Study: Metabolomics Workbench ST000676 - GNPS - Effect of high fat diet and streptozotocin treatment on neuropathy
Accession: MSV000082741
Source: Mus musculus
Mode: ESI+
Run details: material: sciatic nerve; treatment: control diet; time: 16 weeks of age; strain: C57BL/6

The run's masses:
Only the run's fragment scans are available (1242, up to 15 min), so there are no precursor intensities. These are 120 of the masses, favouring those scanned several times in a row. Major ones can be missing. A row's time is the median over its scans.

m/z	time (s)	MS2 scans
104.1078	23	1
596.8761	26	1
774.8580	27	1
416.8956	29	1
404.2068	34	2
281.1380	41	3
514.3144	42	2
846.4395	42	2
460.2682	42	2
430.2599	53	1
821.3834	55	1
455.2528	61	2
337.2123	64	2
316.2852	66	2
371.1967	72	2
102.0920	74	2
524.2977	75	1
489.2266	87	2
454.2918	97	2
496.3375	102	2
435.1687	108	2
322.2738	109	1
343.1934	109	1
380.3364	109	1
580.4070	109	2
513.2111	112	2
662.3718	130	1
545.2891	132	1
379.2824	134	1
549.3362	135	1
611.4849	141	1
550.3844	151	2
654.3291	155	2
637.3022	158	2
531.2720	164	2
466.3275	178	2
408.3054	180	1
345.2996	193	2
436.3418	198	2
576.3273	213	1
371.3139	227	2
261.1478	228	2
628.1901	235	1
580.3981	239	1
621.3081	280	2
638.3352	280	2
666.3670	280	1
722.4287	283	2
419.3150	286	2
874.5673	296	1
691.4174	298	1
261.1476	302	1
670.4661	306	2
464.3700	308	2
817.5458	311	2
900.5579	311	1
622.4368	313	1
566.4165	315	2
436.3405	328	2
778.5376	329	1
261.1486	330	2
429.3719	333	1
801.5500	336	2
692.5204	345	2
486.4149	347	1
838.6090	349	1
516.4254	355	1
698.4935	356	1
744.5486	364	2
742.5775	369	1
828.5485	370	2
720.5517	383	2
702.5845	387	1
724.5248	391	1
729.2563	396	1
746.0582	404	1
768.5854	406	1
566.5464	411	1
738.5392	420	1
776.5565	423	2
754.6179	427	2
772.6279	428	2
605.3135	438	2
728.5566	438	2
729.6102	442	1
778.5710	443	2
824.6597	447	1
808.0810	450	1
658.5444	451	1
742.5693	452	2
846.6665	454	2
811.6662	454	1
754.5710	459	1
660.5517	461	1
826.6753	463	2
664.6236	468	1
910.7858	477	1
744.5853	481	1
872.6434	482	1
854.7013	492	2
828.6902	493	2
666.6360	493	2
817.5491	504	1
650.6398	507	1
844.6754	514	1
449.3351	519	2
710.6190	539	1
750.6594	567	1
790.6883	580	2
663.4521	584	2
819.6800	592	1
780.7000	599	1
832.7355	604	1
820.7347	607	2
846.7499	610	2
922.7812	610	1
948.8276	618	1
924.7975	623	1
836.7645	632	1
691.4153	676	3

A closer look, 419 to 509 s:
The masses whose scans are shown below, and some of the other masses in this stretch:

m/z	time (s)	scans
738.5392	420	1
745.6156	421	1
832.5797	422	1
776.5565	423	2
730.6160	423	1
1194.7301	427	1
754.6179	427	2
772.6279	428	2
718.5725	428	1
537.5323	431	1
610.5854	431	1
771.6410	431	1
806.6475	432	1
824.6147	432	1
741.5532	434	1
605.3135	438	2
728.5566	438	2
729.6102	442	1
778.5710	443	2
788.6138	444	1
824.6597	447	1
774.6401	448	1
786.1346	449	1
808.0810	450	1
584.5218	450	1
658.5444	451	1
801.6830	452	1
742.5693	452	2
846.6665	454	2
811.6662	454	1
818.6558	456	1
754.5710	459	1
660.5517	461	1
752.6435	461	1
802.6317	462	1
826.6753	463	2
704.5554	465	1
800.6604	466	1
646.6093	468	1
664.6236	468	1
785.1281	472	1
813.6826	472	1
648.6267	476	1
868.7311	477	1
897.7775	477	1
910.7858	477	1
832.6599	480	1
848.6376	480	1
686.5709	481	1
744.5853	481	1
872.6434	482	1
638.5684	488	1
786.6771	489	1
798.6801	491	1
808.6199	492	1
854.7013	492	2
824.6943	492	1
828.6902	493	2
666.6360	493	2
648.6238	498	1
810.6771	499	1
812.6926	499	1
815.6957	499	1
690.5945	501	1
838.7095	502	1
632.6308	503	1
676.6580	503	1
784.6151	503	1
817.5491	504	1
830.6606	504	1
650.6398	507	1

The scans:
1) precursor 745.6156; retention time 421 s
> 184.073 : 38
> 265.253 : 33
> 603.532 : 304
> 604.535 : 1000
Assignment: A weak lead: PE-Cer 40:1;O2, C42H85N2O6P, [M+H]+.

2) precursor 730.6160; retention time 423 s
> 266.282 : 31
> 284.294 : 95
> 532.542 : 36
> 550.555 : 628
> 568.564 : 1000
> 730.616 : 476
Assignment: Likely the lipid HexCer 36:0;O2 (C42H83NO8, [M+H]+).
Fragment ions: 284.294 = C18H38NO+; 550.555 = C36H72NO2+; 568.564 = C36H74NO3+; 730.616 = C42H84NO8+ (precursor)

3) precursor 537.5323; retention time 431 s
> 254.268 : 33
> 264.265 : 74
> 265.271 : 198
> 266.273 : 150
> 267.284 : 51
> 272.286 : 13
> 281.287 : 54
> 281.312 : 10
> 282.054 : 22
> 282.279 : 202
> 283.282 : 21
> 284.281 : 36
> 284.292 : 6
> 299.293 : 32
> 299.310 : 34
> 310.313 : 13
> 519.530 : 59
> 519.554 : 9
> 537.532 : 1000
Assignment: Ion formula probably C34H69N2O2+. The call may need more than this one scan.

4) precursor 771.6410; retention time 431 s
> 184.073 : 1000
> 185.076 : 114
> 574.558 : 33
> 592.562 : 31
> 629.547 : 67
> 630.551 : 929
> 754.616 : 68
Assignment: A weak lead: SM 39:2;O2, C44H87N2O6P, [M+H]+.
Fragment ions: 184.073 = C5H15NO4P+

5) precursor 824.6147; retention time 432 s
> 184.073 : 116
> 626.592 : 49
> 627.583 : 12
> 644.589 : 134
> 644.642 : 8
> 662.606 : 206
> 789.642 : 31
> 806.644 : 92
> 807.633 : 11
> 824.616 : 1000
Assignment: Ion formula probably C47H87NO8P+.
Fragment ions: 184.073 = C5H15NO4P+; 662.606 = C42H80NO4+; 824.616 = C47H87NO8P+ (precursor)

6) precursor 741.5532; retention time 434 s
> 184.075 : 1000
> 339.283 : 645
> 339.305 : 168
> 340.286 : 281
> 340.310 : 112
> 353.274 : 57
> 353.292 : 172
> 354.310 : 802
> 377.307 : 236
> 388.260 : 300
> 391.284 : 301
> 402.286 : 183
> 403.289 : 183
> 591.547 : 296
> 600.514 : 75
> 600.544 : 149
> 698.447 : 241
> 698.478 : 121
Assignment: Tentative formulas, best first: C41H78N2O7P+, score 0.08.

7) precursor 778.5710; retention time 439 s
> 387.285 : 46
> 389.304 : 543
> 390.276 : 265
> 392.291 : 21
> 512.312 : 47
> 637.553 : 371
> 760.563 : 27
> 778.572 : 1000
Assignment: Ion C45H81NO7P+, likely [M+H]+ of C45H80NO7P; structure open.
Fragment ions: 389.304 = C25H41O3+; 512.312 = C27H47NO6P+; 637.553 = C43H73O3+; 760.563 = C45H79NO6P+ (loss of H2O); 778.572 = C45H81NO7P+ (precursor)

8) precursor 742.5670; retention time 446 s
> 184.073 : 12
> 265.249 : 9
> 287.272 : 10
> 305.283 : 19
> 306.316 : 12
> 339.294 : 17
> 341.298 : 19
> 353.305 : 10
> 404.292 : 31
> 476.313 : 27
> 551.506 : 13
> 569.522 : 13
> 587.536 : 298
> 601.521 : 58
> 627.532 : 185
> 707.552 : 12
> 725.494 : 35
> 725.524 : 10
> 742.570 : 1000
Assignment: Ion formula probably C42H81NO7P+.
Fragment ions: 305.283 = C21H37O+; 476.313 = C24H47NO6P+; 551.506 = C35H67O4+; 587.536 = C39H71O3+; 601.521 = C39H69O4+; 627.532 = C41H71O4+; 742.570 = C42H81NO7P+ (precursor)

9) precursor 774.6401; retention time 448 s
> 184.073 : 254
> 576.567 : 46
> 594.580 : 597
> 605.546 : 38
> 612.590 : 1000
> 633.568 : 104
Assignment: Likely the lipid HexCer 38:0;O3 (C44H87NO9, [M+H]+).
Fragment ions: 576.567 = C38H74NO2+; 594.580 = C38H76NO3+; 612.590 = C38H78NO4+; 633.568 = C37H77O7+

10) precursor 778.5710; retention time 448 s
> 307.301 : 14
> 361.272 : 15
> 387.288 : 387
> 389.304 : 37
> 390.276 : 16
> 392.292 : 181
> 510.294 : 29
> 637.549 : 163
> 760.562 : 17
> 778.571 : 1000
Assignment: A weak lead: PE O-40:6, C45H80NO7P, [M+H]+.
Fragment ions: 387.288 = C25H39O3+; 389.304 = C25H41O3+; 510.294 = C27H45NO6P+; 760.562 = C45H79NO6P+ (loss of H2O); 778.571 = C45H81NO7P+ (precursor)

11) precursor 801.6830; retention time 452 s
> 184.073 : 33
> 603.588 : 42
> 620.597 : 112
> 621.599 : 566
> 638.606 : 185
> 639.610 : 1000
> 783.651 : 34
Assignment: A weak lead: SM 41:1;O2, C46H93N2O6P, [M+H]+.
Fragment ions: 603.588 = C44H75+; 620.597 = C40H78NO3+; 621.599 = C44H77O+; 639.610 = C44H79O2+

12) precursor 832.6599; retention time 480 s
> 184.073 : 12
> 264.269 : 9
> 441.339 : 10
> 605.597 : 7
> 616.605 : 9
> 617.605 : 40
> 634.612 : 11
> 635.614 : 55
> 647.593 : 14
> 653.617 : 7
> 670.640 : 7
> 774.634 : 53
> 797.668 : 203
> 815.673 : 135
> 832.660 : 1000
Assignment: A weak lead: HexCer 42:2;O2, C48H91NO8, [M+Na]+.
Fragment ions: 264.269 = C18H34N+; 616.605 = C41H78NO2+; 617.605 = C45H77+; 635.614 = C45H79O+; 832.660 = C48H91NNaO8+ (precursor)

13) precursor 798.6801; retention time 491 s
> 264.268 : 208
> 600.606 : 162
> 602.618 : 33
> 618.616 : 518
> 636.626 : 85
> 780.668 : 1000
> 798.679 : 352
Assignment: Ion C47H92NO8+, likely [M+H]+ of C47H91NO8; structure open. Likely class: Sphingolipids.
Fragment ions: 264.268 = C18H34N+; 600.606 = C41H78NO+; 618.616 = C41H80NO2+; 636.626 = C41H82NO3+; 780.668 = C47H90NO7+ (loss of H2O); 798.679 = C47H92NO8+ (precursor)

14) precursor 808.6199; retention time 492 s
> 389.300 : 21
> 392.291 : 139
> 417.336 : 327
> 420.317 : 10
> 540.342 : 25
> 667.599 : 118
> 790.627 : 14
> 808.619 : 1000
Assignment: Ion C47H87NO7P+, likely [M+H]+ of C47H86NO7P; structure open.
Fragment ions: 392.291 = C20H43NO4P+; 417.336 = C27H45O3+; 540.342 = C29H51NO6P+; 667.599 = C45H79O3+; 808.619 = C47H87NO7P+ (precursor)

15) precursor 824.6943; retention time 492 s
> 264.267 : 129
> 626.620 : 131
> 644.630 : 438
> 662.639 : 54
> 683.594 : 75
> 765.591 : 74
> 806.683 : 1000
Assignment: [M+H]+ of HexCer 43:2;O2, C49H93NO8.
Fragment ions: 264.267 = C18H34N+; 644.630 = C43H82NO2+; 662.639 = C43H84NO3+; 806.683 = C49H92NO7+ (loss of H2O)

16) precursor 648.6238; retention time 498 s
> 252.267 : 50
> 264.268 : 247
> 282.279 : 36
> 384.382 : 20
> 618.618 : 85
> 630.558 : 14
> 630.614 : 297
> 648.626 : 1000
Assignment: Level 3: Cer 18:1;O2/24:1 | C42H81NO3 | [M+H]+.
Fragment ions: 252.267 = C17H34N+; 264.268 = C18H34N+; 282.279 = C18H36NO+; 384.382 = C24H50NO2+; 618.618 = C41H80NO2+ (loss of CH2O); 630.614 = C42H80NO2+ (loss of H2O); 648.626 = C42H82NO3+ (precursor)

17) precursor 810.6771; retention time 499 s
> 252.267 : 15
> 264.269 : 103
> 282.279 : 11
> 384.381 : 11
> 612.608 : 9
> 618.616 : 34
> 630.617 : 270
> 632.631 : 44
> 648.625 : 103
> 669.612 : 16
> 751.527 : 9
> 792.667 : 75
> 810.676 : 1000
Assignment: The fragments point to hexosylceramide: HexCer 18:1;O2/24:1, C48H91NO8, [M+H]+.
Fragment ions: 252.267 = C17H34N+; 264.269 = C18H34N+; 282.279 = C18H36NO+; 384.381 = C24H50NO2+; 618.616 = C41H80NO2+; 630.617 = C42H80NO2+; 632.631 = C42H82NO2+; 648.625 = C42H82NO3+; 669.612 = C45H81O3+; 792.667 = C48H90NO7+ (loss of H2O); 810.676 = C48H92NO8+ (precursor)

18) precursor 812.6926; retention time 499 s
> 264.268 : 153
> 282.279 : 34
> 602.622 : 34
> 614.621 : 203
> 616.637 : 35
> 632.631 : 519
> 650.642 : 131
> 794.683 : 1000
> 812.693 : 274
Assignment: Ion C48H94NO8+, likely [M+H]+ of C48H93NO8; structure open.
Fragment ions: 264.268 = C18H34N+; 614.621 = C42H80NO+; 632.631 = C42H82NO2+; 650.642 = C42H84NO3+; 794.683 = C48H92NO7+ (loss of H2O); 812.693 = C48H94NO8+ (precursor)

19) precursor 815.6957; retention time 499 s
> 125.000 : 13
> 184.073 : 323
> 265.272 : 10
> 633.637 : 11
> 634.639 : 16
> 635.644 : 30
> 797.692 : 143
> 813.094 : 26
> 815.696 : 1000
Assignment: SM 42:1;O2, C47H95N2O6P, [M+H]+; sphingomyelin by its class-specific fragments.
Fragment ions: 184.073 = C5H15NO4P+; 797.692 = C47H94N2O5P+ (loss of H2O); 815.696 = C47H96N2O6P+ (precursor)

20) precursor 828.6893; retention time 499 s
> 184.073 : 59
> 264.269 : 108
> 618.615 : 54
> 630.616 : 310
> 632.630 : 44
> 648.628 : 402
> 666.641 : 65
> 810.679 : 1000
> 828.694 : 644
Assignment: Ion C48H94NO9+, likely [M+H]+ of C48H93NO9; structure open.
Fragment ions: 264.269 = C18H34N+; 618.615 = C41H80NO2+; 630.616 = C42H80NO2+; 632.630 = C42H82NO2+; 648.628 = C42H82NO3+; 666.641 = C42H84NO4+; 810.679 = C48H92NO8+ (loss of H2O); 828.694 = C48H94NO9+ (precursor)

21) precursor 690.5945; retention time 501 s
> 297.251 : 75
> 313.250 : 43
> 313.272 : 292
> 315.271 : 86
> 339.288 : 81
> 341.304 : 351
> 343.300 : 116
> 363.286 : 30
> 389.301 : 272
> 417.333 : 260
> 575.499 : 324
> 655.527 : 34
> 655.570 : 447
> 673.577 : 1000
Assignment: Ion C43H80NO5+, likely [M+NH4]+ of C43H76O5; structure open.
Fragment ions: 313.272 = C19H37O3+; 339.288 = C21H39O3+; 341.304 = C21H41O3+; 343.300 = C24H39O+; 417.333 = C27H45O3+; 575.499 = C37H67O4+; 655.570 = C43H75O4+ (loss of H2O + NH3); 673.577 = C43H77O5+ (loss of NH3)

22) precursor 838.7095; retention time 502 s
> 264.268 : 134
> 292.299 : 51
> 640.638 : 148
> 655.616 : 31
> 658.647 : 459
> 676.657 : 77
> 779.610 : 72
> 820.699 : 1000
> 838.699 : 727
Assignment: Ion C50H96NO8+, likely [M+H]+ of C50H95NO8; structure open.
Fragment ions: 264.268 = C18H34N+; 292.299 = C20H38N+; 640.638 = C44H82NO+; 658.647 = C44H84NO2+; 676.657 = C44H86NO3+; 820.699 = C50H94NO7+ (loss of H2O)

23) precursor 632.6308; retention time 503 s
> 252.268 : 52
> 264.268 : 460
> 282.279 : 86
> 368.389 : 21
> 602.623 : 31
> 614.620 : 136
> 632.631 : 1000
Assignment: The ion is C42H82NO2+.
Fragment ions: 252.268 = C17H34N+; 264.268 = C18H34N+; 282.279 = C18H36NO+; 368.389 = C24H50NO+; 602.623 = C41H80NO+ (loss of CH2O); 614.620 = C42H80NO+ (loss of H2O); 632.631 = C42H82NO2+ (precursor)

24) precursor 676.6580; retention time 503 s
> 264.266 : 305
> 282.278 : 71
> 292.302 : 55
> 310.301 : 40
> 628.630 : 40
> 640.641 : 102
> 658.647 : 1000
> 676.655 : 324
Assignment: Fragments are those of a ceramide. Mass fits Cer 18:1;O2/26:1, C44H85NO3, as [M+H]+. Double-bond positions are not determined.
Fragment ions: 282.278 = C18H36NO+; 640.641 = C44H82NO+ (loss of 2 H2O); 658.647 = C44H84NO2+ (loss of H2O); 676.655 = C44H86NO3+ (precursor)

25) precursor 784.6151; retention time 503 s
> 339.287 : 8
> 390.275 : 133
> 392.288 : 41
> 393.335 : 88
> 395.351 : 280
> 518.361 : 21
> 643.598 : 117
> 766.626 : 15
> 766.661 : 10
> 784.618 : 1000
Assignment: Ion C45H87NO7P+, likely [M+H]+ of C45H86NO7P; structure open. Likely class: Glycerophospholipids.
Fragment ions: 390.275 = C20H41NO4P+; 393.335 = C25H45O3+; 395.351 = C25H47O3+; 518.361 = C27H53NO6P+; 643.598 = C43H79O3+; 784.618 = C45H87NO7P+ (precursor)

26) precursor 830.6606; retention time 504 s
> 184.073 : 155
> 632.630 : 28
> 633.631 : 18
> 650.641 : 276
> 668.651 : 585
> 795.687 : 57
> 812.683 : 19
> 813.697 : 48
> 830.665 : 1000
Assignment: The ion is C47H93NO8P+.
Fragment ions: 184.073 = C5H15NO4P+; 632.630 = C42H82NO2+; 650.641 = C42H84NO3+; 668.651 = C42H86NO4+; 830.665 = C47H93NO8P+ (precursor)

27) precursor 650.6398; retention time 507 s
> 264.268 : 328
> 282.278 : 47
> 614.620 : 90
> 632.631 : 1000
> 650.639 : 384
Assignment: Level 3: Cer 18:1;O2/24:0 | C42H83NO3 | [M+H]+.
Fragment ions: 264.268 = C18H34N+; 282.278 = C18H36NO+; 614.620 = C42H80NO+ (loss of 2 H2O); 632.631 = C42H82NO2+ (loss of H2O); 650.639 = C42H84NO3+ (precursor)

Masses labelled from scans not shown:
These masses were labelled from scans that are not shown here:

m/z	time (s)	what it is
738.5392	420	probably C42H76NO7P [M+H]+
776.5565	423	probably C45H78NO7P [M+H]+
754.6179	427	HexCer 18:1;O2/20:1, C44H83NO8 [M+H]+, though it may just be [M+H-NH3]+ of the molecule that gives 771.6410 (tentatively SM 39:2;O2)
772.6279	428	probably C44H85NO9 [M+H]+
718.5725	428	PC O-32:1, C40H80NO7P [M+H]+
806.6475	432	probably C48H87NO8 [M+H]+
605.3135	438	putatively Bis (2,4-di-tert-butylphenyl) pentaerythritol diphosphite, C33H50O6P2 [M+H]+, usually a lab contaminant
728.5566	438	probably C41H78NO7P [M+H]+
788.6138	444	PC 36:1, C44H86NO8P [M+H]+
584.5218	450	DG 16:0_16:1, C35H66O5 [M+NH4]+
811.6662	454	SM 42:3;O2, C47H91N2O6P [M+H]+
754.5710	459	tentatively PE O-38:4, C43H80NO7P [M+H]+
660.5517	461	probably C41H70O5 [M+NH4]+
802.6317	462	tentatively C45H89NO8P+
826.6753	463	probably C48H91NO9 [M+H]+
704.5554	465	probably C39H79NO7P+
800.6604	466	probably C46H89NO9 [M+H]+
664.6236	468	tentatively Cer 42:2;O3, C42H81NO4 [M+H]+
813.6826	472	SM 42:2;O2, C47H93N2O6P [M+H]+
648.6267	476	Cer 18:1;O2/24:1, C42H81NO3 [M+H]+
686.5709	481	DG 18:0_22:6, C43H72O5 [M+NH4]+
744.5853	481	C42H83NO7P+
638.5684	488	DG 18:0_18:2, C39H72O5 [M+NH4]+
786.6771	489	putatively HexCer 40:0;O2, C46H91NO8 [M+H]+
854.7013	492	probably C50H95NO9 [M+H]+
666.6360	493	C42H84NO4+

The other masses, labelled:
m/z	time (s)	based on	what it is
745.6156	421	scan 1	tentatively PE-Cer 40:1;O2, C42H85N2O6P [M+H]+
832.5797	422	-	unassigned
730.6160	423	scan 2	likely HexCer 36:0;O2, C42H83NO8 [M+H]+
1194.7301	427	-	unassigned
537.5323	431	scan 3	tentatively C34H69N2O2+
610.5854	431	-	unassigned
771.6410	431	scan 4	tentatively SM 39:2;O2, C44H87N2O6P [M+H]+
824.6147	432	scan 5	tentatively C47H87NO8P+
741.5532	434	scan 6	unassigned
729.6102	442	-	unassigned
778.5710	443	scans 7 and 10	tentatively PE O-40:6, C45H80NO7P [M+H]+
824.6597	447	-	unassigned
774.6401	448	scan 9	likely HexCer 38:0;O3, C44H87NO9 [M+H]+
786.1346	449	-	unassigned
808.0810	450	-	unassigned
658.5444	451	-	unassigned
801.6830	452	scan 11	tentatively SM 41:1;O2, C46H93N2O6P [M+H]+
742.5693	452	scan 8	tentatively C42H81NO7P+
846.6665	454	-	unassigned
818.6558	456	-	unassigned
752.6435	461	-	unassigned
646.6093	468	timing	probably [M+H-H2O]+ of the molecule that gives 664.6236 (tentatively Cer 42:2;O3)
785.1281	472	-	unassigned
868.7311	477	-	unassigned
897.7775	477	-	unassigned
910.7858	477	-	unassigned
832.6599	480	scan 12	tentatively HexCer 42:2;O2, C48H91NO8 [M+Na]+
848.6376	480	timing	probably [M+K]+ of the molecule that gives 832.6599 (tentatively HexCer 42:2;O2)
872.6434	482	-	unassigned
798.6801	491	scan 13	probably C47H91NO8 [M+H]+
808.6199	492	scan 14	probably C47H86NO7P [M+H]+
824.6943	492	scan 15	HexCer 43:2;O2, C49H93NO8 [M+H]+
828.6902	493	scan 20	probably C48H93NO9 [M+H]+
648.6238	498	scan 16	Cer 18:1;O2/24:1, C42H81NO3 [M+H]+
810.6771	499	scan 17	HexCer 18:1;O2/24:1, C48H91NO8 [M+H]+
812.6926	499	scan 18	probably C48H93NO8 [M+H]+
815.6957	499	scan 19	SM 42:1;O2, C47H95N2O6P [M+H]+
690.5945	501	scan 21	probably C43H76O5 [M+NH4]+
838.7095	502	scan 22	probably C50H95NO8 [M+H]+
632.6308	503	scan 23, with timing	probably [M+H-H2O]+ of the molecule that gives 650.6398 (Cer 18:1;O2/24:0)
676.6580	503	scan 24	Cer 18:1;O2/26:1, C44H85NO3 [M+H]+
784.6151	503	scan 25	probably C45H86NO7P [M+H]+
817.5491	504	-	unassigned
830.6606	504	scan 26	C47H93NO8P+
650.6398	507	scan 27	Cer 18:1;O2/24:0, C42H83NO3 [M+H]+

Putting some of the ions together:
- At 468 s, 2 masses probably come from one molecule, tentatively Cer 42:2;O3 (C42H81NO4): 664.6236 [M+H]+ and 646.6093 [M+H-H2O]+.
- At 480 s, 2 masses probably come from one molecule, tentatively HexCer 42:2;O2 (C48H91NO8): 832.6599 [M+Na]+ and 848.6376 [M+K]+.
- At 507 s, 2 masses probably come from one molecule, Cer 18:1;O2/24:0 (C42H83NO3): 650.6398 [M+H]+ and 632.6308 [M+H-H2O]+.